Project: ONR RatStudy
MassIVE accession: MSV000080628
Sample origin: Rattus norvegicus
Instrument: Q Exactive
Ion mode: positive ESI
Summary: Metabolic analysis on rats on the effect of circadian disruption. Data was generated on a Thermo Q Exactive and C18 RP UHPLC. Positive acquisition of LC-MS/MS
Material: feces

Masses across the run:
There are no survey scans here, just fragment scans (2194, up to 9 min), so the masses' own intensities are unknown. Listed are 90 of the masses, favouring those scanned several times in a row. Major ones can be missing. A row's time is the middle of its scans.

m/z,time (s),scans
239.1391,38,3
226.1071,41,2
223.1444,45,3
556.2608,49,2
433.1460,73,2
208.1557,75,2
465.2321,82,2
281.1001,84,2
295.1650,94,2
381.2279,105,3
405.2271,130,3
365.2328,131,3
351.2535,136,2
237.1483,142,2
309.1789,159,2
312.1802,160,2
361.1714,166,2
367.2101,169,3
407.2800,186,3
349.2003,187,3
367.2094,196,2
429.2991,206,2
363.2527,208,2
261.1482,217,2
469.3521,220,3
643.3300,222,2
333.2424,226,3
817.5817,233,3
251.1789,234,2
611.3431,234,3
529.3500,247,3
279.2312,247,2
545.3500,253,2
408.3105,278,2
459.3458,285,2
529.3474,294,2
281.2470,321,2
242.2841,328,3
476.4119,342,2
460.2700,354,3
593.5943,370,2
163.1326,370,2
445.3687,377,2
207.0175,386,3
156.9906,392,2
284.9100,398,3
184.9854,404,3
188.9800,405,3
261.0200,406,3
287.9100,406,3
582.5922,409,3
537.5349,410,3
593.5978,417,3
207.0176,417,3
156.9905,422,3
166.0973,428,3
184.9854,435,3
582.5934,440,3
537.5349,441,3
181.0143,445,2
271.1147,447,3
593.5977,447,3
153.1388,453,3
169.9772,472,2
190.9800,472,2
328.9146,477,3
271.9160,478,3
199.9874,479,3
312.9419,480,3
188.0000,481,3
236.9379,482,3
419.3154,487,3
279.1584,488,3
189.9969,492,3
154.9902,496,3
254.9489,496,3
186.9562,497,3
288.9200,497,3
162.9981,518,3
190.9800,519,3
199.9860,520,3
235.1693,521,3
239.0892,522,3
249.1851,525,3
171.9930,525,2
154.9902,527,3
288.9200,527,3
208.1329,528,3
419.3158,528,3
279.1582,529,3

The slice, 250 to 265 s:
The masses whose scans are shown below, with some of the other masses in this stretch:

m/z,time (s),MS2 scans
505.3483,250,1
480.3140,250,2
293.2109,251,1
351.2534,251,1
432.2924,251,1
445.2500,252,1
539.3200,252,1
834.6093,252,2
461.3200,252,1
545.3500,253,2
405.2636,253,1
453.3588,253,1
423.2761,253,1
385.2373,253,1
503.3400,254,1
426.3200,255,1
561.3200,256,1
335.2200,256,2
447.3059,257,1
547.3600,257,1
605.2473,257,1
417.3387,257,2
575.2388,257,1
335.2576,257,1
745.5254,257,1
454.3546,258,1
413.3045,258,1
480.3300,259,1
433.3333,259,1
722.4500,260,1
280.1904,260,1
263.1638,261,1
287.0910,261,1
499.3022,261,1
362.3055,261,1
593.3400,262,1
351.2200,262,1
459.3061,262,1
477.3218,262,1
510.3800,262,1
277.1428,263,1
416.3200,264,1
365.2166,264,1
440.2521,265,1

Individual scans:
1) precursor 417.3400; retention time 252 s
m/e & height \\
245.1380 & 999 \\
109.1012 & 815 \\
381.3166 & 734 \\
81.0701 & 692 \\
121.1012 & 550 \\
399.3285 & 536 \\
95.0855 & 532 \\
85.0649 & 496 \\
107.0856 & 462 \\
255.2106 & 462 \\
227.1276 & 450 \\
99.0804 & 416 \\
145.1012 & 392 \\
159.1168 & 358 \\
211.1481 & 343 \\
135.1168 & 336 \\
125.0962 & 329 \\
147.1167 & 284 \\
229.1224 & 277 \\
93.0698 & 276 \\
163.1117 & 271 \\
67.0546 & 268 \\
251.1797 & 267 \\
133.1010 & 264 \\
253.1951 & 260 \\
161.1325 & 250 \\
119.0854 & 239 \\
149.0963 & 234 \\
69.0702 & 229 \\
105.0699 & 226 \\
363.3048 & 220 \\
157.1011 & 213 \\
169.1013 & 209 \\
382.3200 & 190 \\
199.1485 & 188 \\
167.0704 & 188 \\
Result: Precursor loses H2O to 399.3285. Low-mass fragments fit 169.1013 C13H13+, 161.1325 C12H17+, 159.1168 C12H15+, 157.1011 C12H13+, 147.1167 C11H15+, 145.1012 C11H13+, 135.1168 C10H15+, 133.1010 C10H13+, 119.0854 C9H11+, 109.1012 C8H13+, 107.0856 C8H11+, 105.0699 C8H9+, 95.0855 C7H11+, 93.0698 C7H9+, 81.0701 C6H9+, 69.0702 C5H9+, 67.0546 C5H7+. No formula scored well. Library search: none.

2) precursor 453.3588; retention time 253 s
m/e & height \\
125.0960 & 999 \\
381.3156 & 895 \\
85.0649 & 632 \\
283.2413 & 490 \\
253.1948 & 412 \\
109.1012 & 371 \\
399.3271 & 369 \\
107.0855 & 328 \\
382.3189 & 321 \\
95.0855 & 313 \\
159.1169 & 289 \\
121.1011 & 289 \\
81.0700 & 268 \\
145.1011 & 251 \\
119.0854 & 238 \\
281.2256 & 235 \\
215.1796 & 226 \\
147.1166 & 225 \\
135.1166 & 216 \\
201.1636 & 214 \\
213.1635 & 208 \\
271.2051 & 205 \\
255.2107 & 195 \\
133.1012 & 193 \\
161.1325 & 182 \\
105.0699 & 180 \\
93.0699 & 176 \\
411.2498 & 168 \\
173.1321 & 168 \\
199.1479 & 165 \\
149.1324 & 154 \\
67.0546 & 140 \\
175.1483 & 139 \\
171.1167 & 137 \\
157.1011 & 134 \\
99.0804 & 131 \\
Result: [M+H]+ of C27H48O5; a weak lead is 5beta-Bufol, CC(CCCC(C)(O)CO)C1CCC2C3C(O)CC4CC(O)CCC4(C)C3CC(O)C12C or something close to it. (p = 0.56).
Peak formulas, by exact mass:
- 67.0546 = C5H7+
- 81.0700 = C6H9+
- 85.0649 = C5H9O+
- 93.0699 = C7H9+
- 95.0855 = C7H11+
- 99.0804 = C6H11O+
- 105.0699 = C8H9+
- 107.0855 = C8H11+
- 109.1012 = C8H13+
- 119.0854 = C9H11+
- 125.0960 = C8H13O+
- 133.1012 = C10H13+
- 135.1166 = C10H15+
- 145.1011 = C11H13+
- 147.1166 = C11H15+
- 149.1324 = C11H17+
- 157.1011 = C12H13+
- 159.1169 = C12H15+
- 161.1325 = C12H17+
- 171.1167 = C13H15+
- 173.1321 = C13H17+
- 175.1483 = C13H19+
- 199.1479 = C15H19+
- 201.1636 = C15H21+
- 213.1635 = C16H21+
- 215.1796 = C16H23+
- 381.3156 = C27H41O+
- 399.3271 = C27H43O2+ (loss of 3 H2O)

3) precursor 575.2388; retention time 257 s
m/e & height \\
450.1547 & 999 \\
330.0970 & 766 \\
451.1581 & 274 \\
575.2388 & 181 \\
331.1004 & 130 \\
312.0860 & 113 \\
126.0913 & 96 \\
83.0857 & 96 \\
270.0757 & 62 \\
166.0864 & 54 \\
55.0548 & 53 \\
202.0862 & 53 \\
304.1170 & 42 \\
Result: Low-mass fragments fit 83.0857 C6H11+, 55.0548 C4H7+. No formula scored well. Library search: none.

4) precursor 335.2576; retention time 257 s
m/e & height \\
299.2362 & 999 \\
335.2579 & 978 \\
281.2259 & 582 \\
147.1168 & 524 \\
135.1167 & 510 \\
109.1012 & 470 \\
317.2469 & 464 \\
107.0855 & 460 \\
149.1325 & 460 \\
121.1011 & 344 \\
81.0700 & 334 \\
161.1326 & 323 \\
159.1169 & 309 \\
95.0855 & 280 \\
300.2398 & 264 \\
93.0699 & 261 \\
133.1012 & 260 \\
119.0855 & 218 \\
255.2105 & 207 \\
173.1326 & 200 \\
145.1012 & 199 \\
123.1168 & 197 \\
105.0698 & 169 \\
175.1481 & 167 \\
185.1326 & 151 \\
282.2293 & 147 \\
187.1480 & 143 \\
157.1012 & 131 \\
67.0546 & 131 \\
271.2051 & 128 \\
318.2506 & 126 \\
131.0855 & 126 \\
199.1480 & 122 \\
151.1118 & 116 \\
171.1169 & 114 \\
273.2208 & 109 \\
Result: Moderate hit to 11-Keto-pregnanediol, CC(O)C1CCC2C3CCC4CC(O)CCC4(C)C3C(=O)CC12C; C21H34O3 as [M+H]+. The formula is firmer than the structure.
Peak formulas, by exact mass:
- 95.0855 = C7H11+
- 105.0698 = C8H9+
- 107.0855 = C8H11+
- 109.1012 = C8H13+
- 119.0855 = C9H11+
- 123.1168 = C9H15+
- 131.0855 = C10H11+
- 133.1012 = C10H13+
- 135.1167 = C10H15+
- 145.1012 = C11H13+
- 147.1168 = C11H15+
- 149.1325 = C11H17+
- 157.1012 = C12H13+
- 159.1169 = C12H15+
- 161.1326 = C12H17+
- 171.1169 = C13H15+
- 173.1326 = C13H17+
- 175.1481 = C13H19+
- 187.1480 = C14H19+
- 255.2105 = C19H27+
- 281.2259 = C21H29+ (loss of 3 H2O)
- 299.2362 = C21H31O+ (loss of 2 H2O)
- 317.2469 = C21H33O2+ (loss of H2O)
- 335.2579 = C21H35O3+ (precursor)

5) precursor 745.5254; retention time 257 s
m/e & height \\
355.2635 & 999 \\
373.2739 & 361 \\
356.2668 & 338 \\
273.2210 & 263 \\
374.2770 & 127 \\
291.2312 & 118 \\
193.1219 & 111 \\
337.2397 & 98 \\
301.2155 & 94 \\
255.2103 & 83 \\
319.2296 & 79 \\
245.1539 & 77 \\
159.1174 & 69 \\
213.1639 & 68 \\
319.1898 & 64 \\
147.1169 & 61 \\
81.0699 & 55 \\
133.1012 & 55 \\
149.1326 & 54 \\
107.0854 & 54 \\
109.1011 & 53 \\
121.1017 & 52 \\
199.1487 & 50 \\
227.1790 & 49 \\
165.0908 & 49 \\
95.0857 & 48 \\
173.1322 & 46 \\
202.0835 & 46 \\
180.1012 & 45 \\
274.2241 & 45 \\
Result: Low-mass fragments fit 159.1174 C12H15+, 149.1326 C11H17+, 147.1169 C11H15+, 133.1012 C10H13+, 109.1011 C8H13+, 107.0854 C8H11+, 81.0699 C6H9+. No formula scored well. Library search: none.

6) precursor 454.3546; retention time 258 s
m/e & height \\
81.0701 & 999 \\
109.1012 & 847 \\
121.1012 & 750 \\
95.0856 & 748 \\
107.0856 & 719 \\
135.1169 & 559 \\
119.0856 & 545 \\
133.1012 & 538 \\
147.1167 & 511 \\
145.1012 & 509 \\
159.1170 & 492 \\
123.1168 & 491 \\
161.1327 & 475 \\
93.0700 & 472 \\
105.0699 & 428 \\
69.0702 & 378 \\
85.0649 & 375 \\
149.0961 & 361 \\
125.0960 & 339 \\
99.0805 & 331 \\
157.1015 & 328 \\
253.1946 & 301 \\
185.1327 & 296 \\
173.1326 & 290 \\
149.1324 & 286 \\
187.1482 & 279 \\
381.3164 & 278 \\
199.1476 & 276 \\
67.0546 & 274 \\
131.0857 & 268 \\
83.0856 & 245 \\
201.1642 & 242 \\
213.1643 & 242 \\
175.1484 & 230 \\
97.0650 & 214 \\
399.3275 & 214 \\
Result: C26H48NO5+; most likely C26H44O5 as [M+NH4]+. No structure assigned. (p = 0.88).
Peak formulas, by exact mass:
- 67.0546 = C5H7+
- 69.0702 = C5H9+
- 81.0701 = C6H9+
- 83.0856 = C6H11+
- 85.0649 = C5H9O+
- 93.0700 = C7H9+
- 95.0856 = C7H11+
- 97.0650 = C6H9O+
- 99.0805 = C6H11O+
- 105.0699 = C8H9+
- 107.0856 = C8H11+
- 109.1012 = C8H13+
- 119.0856 = C9H11+
- 123.1168 = C9H15+
- 125.0960 = C8H13O+
- 131.0857 = C10H11+
- 133.1012 = C10H13+
- 135.1169 = C10H15+
- 145.1012 = C11H13+
- 147.1167 = C11H15+
- 149.0961 = C10H13O+
- 149.1324 = C11H17+
- 157.1015 = C12H13+
- 159.1170 = C12H15+
- 161.1327 = C12H17+
- 173.1326 = C13H17+
- 175.1484 = C13H19+
- 185.1327 = C14H17+
- 187.1482 = C14H19+
- 199.1476 = C15H19+
- 201.1642 = C15H21+
- 213.1643 = C16H21+

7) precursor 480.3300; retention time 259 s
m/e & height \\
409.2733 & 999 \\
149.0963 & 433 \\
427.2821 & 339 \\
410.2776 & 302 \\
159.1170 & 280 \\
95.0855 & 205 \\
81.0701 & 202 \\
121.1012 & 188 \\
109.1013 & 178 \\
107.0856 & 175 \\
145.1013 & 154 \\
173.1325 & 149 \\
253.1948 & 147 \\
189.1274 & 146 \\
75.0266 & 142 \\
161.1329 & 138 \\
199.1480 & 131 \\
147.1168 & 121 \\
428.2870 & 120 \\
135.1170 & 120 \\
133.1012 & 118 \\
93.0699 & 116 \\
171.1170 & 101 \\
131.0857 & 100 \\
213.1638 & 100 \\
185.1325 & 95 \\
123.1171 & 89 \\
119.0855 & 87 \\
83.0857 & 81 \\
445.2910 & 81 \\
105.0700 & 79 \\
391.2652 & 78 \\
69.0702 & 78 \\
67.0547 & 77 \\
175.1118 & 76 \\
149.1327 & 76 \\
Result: C27H46NO6+; most likely C27H42O6 as [M+NH4]+. No structure assigned. A better scan would help confirm this. (p = 0.84).
Peak formulas, by exact mass:
- 67.0547 = C5H7+
- 69.0702 = C5H9+
- 81.0701 = C6H9+
- 83.0857 = C6H11+
- 93.0699 = C7H9+
- 95.0855 = C7H11+
- 105.0700 = C8H9+
- 107.0856 = C8H11+
- 109.1013 = C8H13+
- 119.0855 = C9H11+
- 123.1171 = C9H15+
- 131.0857 = C10H11+
- 133.1012 = C10H13+
- 135.1170 = C10H15+
- 145.1013 = C11H13+
- 147.1168 = C11H15+
- 149.0963 = C10H13O+
- 149.1327 = C11H17+
- 159.1170 = C12H15+
- 161.1329 = C12H17+
- 171.1170 = C13H15+
- 173.1325 = C13H17+
- 175.1118 = C12H15O+
- 185.1325 = C14H17+
- 189.1274 = C13H17O+
- 199.1480 = C15H19+
- 213.1638 = C16H21+
- 253.1948 = C19H25+
- 391.2652 = C27H35O2+
- 409.2733 = C27H37O3+
- 427.2821 = C27H39O4+ (loss of 2 H2O + NH3)

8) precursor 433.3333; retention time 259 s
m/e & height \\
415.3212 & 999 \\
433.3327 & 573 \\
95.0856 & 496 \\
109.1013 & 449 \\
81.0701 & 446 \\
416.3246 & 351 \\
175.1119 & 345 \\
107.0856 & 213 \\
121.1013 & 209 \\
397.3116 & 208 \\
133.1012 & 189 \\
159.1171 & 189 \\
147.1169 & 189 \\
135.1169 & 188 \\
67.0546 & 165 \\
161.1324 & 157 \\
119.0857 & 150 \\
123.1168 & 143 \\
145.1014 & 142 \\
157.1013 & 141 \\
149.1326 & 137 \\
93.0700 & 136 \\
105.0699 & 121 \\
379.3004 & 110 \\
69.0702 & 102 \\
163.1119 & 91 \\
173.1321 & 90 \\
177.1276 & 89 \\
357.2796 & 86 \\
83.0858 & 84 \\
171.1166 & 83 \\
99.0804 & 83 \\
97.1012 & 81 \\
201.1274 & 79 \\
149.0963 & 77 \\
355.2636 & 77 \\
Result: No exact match. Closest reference: cholestan-6-oxo-3,5-diol (LMST01010126), CC(C)CCCC(C)C1CCC2C3CC(=O)C4(O)CC(O)CCC4(C)C3CCC12C ([M+H-H2O]+ 401.3414), shifted by +31.9898 (+O2). Ion formula C27H45O4+. Most simply two more oxygens, position undetermined. Treat the relationship as a lead only.
Peak formulas, by exact mass:
- 67.0546 = C5H7+
- 69.0702 = C5H9+
- 81.0701 = C6H9+
- 83.0858 = C6H11+
- 93.0700 = C7H9+
- 95.0856 = C7H11+
- 97.1012 = C7H13+
- 105.0699 = C8H9+
- 107.0856 = C8H11+
- 109.1013 = C8H13+
- 119.0857 = C9H11+
- 123.1168 = C9H15+
- 133.1012 = C10H13+
- 135.1169 = C10H15+
- 145.1014 = C11H13+
- 147.1169 = C11H15+
- 149.1326 = C11H17+
- 157.1013 = C12H13+
- 159.1171 = C12H15+
- 161.1324 = C12H17+
- 163.1119 = C11H15O+
- 171.1166 = C13H15+
- 173.1321 = C13H17+
- 175.1119 = C12H15O+
- 357.2796 = C24H37O2+ (loss of C3H8O2)
- 397.3116 = C27H41O2+ (loss of 2 H2O)
- 415.3212 = C27H43O3+ (loss of H2O)
- 433.3327 = C27H45O4+ (precursor)

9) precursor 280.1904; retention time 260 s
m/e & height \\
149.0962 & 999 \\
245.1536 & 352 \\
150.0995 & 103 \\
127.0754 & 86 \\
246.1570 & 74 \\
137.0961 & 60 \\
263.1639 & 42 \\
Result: The ion is C16H26NO3+. (p = 1.00).
Peak formulas, by exact mass:
- 127.0754 = C7H11O2+
- 137.0961 = C9H13O+
- 149.0962 = C10H13O+
- 245.1536 = C16H21O2+ (loss of H2O + NH3)
- 263.1639 = C16H23O3+ (loss of NH3)

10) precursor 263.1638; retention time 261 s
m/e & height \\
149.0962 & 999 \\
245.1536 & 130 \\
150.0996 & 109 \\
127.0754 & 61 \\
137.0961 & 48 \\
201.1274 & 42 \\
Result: The ion is C16H23O3+. (p = 1.00).
Peak formulas, by exact mass:
- 127.0754 = C7H11O2+
- 137.0961 = C9H13O+
- 149.0962 = C10H13O+
- 201.1274 = C14H17O+ (loss of C2H6O2)
- 245.1536 = C16H21O2+ (loss of H2O)

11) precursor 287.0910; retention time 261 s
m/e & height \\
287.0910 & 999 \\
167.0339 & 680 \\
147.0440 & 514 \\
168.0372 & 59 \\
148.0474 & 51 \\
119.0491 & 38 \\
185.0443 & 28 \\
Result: Putatively Sakuranetin (C16H14O5, [M+H]+): COc1cc(O)c2c(c1)OC(c1ccc(O)cc1)CC2=O.
Peak formulas, by exact mass:
- 119.0491 = C8H7O+
- 147.0440 = C9H7O2+
- 167.0339 = C8H7O4+
- 287.0910 = C16H15O5+ (precursor)

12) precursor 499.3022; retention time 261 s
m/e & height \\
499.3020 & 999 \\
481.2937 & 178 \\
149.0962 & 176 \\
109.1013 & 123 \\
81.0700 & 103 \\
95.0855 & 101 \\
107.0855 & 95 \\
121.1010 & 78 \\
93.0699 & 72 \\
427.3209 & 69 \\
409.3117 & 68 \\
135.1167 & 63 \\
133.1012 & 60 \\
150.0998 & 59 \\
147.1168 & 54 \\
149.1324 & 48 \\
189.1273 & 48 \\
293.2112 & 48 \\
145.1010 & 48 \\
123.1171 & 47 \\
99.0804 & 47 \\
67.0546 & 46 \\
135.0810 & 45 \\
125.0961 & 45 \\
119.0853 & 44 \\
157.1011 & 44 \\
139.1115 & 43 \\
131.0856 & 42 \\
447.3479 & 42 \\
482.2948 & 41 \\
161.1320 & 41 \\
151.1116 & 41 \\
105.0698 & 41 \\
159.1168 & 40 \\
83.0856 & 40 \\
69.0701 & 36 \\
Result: C28H44NaO6+; most likely C28H44O6 as [M+Na]+. No structure assigned. (p = 0.87).
Peak formulas, by exact mass:
- 67.0546 = C5H7+
- 69.0701 = C5H9+
- 81.0700 = C6H9+
- 83.0856 = C6H11+
- 93.0699 = C7H9+
- 95.0855 = C7H11+
- 99.0804 = C6H11O+
- 105.0698 = C8H9+
- 107.0855 = C8H11+
- 109.1013 = C8H13+
- 119.0853 = C9H11+
- 123.1171 = C9H15+
- 125.0961 = C8H13O+
- 131.0856 = C10H11+
- 133.1012 = C10H13+
- 135.0810 = C9H11O+
- 135.1167 = C10H15+
- 139.1115 = C9H15O+
- 145.1010 = C11H13+
- 147.1168 = C11H15+
- 149.0962 = C10H13O+
- 149.1324 = C11H17+
- 151.1116 = C10H15O+
- 157.1011 = C12H13+
- 159.1168 = C12H15+
- 161.1320 = C12H17+
- 189.1273 = C13H17O+
- 293.2112 = C18H29O3+
- 481.2937 = C28H42NaO5+ (loss of H2O)
- 499.3020 = C28H44NaO6+ (precursor)

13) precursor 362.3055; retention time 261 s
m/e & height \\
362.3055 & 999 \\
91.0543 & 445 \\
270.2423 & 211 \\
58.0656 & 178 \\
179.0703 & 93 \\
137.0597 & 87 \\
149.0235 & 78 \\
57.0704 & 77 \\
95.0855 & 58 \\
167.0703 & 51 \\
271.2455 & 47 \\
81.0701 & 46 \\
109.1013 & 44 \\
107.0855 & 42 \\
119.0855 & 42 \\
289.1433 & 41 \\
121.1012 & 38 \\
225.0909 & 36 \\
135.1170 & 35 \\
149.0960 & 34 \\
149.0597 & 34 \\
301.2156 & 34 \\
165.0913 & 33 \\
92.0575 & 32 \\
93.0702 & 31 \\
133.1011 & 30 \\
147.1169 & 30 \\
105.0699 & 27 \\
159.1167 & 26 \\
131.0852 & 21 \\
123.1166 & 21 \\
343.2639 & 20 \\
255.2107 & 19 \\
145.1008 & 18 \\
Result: Likely C[N+](C)(CCCCCCCCCCCCCC(=O)O)Cc1ccccc1 or a close isomer (C23H40NO2, [M]+). (p = 0.74).
Peak formulas, by exact mass:
- 57.0704 = C4H9+
- 58.0656 = C3H8N+
- 81.0701 = C6H9+
- 91.0543 = C7H7+
- 93.0702 = C7H9+
- 95.0855 = C7H11+
- 105.0699 = C8H9+
- 107.0855 = C8H11+
- 109.1013 = C8H13+
- 119.0855 = C9H11+
- 123.1166 = C9H15+
- 131.0852 = C10H11+
- 133.1011 = C10H13+
- 135.1170 = C10H15+
- 137.0597 = C8H9O2+
- 145.1008 = C11H13+
- 147.1169 = C11H15+
- 149.0597 = C9H9O2+
- 149.0960 = C10H13O+
- 159.1167 = C12H15+
- 165.0913 = C10H13O2+
- 270.2423 = C16H32NO2+ (loss of C7H8)
- 362.3055 = C23H40NO2+ (precursor)

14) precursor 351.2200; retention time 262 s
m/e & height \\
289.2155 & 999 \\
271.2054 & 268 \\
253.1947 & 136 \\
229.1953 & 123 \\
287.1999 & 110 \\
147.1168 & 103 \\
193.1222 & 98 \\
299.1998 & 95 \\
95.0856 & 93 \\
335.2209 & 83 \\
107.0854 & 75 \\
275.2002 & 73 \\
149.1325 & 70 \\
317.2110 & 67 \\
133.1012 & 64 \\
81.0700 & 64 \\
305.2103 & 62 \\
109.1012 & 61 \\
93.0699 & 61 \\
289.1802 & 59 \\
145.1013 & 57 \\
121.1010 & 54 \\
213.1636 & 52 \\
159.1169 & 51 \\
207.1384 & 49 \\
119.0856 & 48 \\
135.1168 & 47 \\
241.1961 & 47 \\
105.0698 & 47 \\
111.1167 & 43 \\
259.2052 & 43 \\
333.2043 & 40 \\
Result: Low-mass fragments fit 159.1169 C12H15+, 149.1325 C11H17+, 147.1168 C11H15+, 145.1013 C11H13+, 133.1012 C10H13+, 109.1012 C8H13+, 107.0854 C8H11+, 95.0856 C7H11+, 93.0699 C7H9+, 81.0700 C6H9+. No formula scored well. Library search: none.

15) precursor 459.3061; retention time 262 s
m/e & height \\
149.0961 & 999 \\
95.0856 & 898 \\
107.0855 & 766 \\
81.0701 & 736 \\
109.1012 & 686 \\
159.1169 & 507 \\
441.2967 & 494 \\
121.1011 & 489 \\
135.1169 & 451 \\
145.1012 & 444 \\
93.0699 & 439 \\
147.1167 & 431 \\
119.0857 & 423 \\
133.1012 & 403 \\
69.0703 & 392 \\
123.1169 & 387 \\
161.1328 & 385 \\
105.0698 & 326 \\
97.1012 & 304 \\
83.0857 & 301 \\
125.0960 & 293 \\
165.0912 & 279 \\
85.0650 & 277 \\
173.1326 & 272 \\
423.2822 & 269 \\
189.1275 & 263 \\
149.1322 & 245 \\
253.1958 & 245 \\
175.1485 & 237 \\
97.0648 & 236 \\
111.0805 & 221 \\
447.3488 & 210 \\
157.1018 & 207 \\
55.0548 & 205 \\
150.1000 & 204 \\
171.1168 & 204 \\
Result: Best ion formula, uncertain: C26H44NaO5+. This ion alone may not settle the call. (p = 0.88).
Peak formulas, by exact mass:
- 55.0548 = C4H7+
- 69.0703 = C5H9+
- 81.0701 = C6H9+
- 83.0857 = C6H11+
- 85.0650 = C5H9O+
- 93.0699 = C7H9+
- 95.0856 = C7H11+
- 97.0648 = C6H9O+
- 97.1012 = C7H13+
- 105.0698 = C8H9+
- 107.0855 = C8H11+
- 109.1012 = C8H13+
- 111.0805 = C7H11O+
- 119.0857 = C9H11+
- 123.1169 = C9H15+
- 125.0960 = C8H13O+
- 133.1012 = C10H13+
- 135.1169 = C10H15+
- 145.1012 = C11H13+
- 147.1167 = C11H15+
- 149.0961 = C10H13O+
- 149.1322 = C11H17+
- 157.1018 = C12H13+
- 159.1169 = C12H15+
- 161.1328 = C12H17+
- 165.0912 = C10H13O2+
- 171.1168 = C13H15+
- 173.1326 = C13H17+
- 175.1485 = C13H19+
- 189.1275 = C13H17O+
- 441.2967 = C26H42NaO4+ (loss of H2O)

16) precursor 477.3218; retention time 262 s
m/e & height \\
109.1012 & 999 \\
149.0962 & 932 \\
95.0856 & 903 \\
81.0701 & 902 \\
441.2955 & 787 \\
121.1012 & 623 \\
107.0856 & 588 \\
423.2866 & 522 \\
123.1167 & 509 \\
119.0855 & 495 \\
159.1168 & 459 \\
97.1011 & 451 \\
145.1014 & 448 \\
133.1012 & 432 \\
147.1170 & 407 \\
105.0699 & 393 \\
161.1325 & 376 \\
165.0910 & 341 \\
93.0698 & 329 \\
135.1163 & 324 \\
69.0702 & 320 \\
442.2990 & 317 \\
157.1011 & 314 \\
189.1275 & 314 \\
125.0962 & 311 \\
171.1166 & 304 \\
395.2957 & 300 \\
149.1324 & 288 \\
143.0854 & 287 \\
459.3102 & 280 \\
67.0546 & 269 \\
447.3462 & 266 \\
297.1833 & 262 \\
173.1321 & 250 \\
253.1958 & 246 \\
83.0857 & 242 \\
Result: Elutes with scan 12, and together they fit one molecule, C28H44O6, as [M+Na]+ there and [M+H]+ here. So this ion is probably C28H45O6+.
Peak formulas, by exact mass:
- 67.0546 = C5H7+
- 69.0702 = C5H9+
- 81.0701 = C6H9+
- 83.0857 = C6H11+
- 93.0698 = C7H9+
- 95.0856 = C7H11+
- 97.1011 = C7H13+
- 105.0699 = C8H9+
- 107.0856 = C8H11+
- 109.1012 = C8H13+
- 119.0855 = C9H11+
- 123.1167 = C9H15+
- 125.0962 = C8H13O+
- 133.1012 = C10H13+
- 135.1163 = C10H15+
- 143.0854 = C11H11+
- 145.1014 = C11H13+
- 147.1170 = C11H15+
- 149.0962 = C10H13O+
- 149.1324 = C11H17+
- 157.1011 = C12H13+
- 159.1168 = C12H15+
- 161.1325 = C12H17+
- 165.0910 = C10H13O2+
- 171.1166 = C13H15+
- 173.1321 = C13H17+
- 189.1275 = C13H17O+
- 253.1958 = C19H25+
- 395.2957 = C27H39O2+
- 423.2866 = C28H39O3+ (loss of 3 H2O)
- 459.3102 = C28H43O5+ (loss of H2O)

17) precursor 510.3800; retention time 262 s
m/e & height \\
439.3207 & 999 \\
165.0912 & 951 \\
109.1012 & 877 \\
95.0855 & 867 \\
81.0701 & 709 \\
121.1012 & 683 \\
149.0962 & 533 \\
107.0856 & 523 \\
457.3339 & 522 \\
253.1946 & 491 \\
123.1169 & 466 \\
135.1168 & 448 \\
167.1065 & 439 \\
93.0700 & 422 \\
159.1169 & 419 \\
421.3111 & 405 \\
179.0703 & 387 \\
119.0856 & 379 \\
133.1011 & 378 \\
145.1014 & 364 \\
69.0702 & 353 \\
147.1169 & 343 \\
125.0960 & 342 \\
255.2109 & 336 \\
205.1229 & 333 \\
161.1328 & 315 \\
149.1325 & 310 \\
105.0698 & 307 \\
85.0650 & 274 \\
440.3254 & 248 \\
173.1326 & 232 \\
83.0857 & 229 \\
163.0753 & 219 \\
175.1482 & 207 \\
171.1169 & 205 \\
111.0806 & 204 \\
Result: C29H52NO6+; most likely C29H48O6 as [M+NH4]+. No structure assigned. (p = 0.94).
Peak formulas, by exact mass:
- 69.0702 = C5H9+
- 81.0701 = C6H9+
- 83.0857 = C6H11+
- 85.0650 = C5H9O+
- 93.0700 = C7H9+
- 95.0855 = C7H11+
- 105.0698 = C8H9+
- 107.0856 = C8H11+
- 109.1012 = C8H13+
- 111.0806 = C7H11O+
- 119.0856 = C9H11+
- 123.1169 = C9H15+
- 125.0960 = C8H13O+
- 133.1011 = C10H13+
- 135.1168 = C10H15+
- 145.1014 = C11H13+
- 147.1169 = C11H15+
- 149.0962 = C10H13O+
- 149.1325 = C11H17+
- 159.1169 = C12H15+
- 161.1328 = C12H17+
- 163.0753 = C10H11O2+
- 165.0912 = C10H13O2+
- 167.1065 = C10H15O2+
- 171.1169 = C13H15+
- 173.1326 = C13H17+
- 175.1482 = C13H19+
- 179.0703 = C10H11O3+
- 205.1229 = C13H17O2+
- 253.1946 = C19H25+
- 255.2109 = C19H27+
- 421.3111 = C29H41O2+
- 439.3207 = C29H43O3+
- 457.3339 = C29H45O4+ (loss of 2 H2O + NH3)

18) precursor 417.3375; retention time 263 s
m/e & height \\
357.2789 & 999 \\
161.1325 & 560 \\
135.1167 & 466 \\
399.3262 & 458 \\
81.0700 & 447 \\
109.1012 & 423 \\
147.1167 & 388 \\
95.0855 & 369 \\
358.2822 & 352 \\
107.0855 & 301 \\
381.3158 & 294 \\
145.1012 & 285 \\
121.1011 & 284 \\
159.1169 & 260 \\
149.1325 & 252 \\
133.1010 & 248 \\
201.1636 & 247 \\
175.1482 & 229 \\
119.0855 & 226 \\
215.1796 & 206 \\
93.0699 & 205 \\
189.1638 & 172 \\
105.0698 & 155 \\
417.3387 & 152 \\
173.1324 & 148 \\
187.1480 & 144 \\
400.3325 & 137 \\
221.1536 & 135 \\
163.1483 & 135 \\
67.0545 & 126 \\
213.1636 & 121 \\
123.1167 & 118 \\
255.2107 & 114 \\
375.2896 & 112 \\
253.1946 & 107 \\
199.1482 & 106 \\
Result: Elutes with scan 2, and the two masses fit one molecule, C27H48O5, as [M+H]+ there and [M+H-2H2O]+ here. That would make the ion C27H45O3+.
Peak formulas, by exact mass:
- 67.0545 = C5H7+
- 81.0700 = C6H9+
- 93.0699 = C7H9+
- 95.0855 = C7H11+
- 105.0698 = C8H9+
- 107.0855 = C8H11+
- 109.1012 = C8H13+
- 119.0855 = C9H11+
- 123.1167 = C9H15+
- 133.1010 = C10H13+
- 135.1167 = C10H15+
- 145.1012 = C11H13+
- 147.1167 = C11H15+
- 149.1325 = C11H17+
- 159.1169 = C12H15+
- 161.1325 = C12H17+
- 163.1483 = C12H19+
- 173.1324 = C13H17+
- 175.1482 = C13H19+
- 187.1480 = C14H19+
- 189.1638 = C14H21+
- 199.1482 = C15H19+
- 201.1636 = C15H21+
- 213.1636 = C16H21+
- 215.1796 = C16H23+
- 221.1536 = C14H21O2+
- 255.2107 = C19H27+
- 357.2789 = C24H37O2+ (loss of C3H8O)
- 375.2896 = C24H39O3+ (loss of C3H6)
- 381.3158 = C27H41O+ (loss of 2 H2O)
- 399.3262 = C27H43O2+ (loss of H2O)
- 417.3387 = C27H45O3+ (precursor)

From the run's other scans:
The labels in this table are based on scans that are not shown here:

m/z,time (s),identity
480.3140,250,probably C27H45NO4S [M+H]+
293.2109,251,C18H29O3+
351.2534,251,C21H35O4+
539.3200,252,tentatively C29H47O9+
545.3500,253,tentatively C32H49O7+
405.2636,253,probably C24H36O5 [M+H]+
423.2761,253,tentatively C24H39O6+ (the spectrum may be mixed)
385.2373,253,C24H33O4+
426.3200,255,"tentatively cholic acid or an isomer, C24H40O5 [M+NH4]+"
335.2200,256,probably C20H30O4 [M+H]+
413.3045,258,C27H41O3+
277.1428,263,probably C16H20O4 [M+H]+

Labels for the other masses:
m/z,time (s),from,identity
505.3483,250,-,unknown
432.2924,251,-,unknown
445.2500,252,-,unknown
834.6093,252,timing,probably [2M+NH4]+ of the molecule that gives 426.3200 (tentatively cholic acid or an isomer)
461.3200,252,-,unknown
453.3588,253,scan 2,"tentatively 5beta-Bufol or an isomer, C27H48O5 [M+H]+"
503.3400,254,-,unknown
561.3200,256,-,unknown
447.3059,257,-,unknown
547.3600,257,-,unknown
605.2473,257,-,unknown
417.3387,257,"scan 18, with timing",probably [M+H-2H2O]+ of the molecule that gives 453.3588 (tentatively 5beta-Bufol or an isomer)
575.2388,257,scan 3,unknown
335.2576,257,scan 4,"tentatively 11-Keto-pregnanediol or an isomer, C21H34O3 [M+H]+"
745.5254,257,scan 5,unknown
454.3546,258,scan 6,probably C26H44O5 [M+NH4]+
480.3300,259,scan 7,probably C27H42O6 [M+NH4]+
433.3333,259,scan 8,C27H45O4+
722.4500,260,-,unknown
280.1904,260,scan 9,C16H26NO3+
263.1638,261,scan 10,C16H23O3+
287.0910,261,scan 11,"putatively Sakuranetin, C16H14O5 [M+H]+"
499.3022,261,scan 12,probably C28H44O6 [M+Na]+
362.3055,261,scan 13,"likely C[N+](C)(CCCCCCCCCCCCCC(=O)O)Cc1ccccc1 or an isomer, C23H40NO2 [M]+"
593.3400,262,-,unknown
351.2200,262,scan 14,unknown
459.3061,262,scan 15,tentatively C26H44NaO5+
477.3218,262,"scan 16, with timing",probably [M+H]+ of the molecule that gives 499.3022 (C28H44O6)
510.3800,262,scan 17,probably C29H48O6 [M+NH4]+
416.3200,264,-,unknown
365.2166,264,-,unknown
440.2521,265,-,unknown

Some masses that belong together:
- At 253 s, 2 masses probably come from one molecule, tentatively 5beta-Bufol or an isomer (C27H48O5): 453.3588 [M+H]+ and 417.3387 [M+H-2H2O]+.
- At 255 s, 2 masses probably come from one molecule, tentatively cholic acid or an isomer (C24H40O5): 426.3200 [M+NH4]+ and 834.6093 [2M+NH4]+.
- At 261 s, 2 masses probably come from one molecule, C28H44O6: 499.3022 [M+Na]+ and 477.3218 [M+H]+.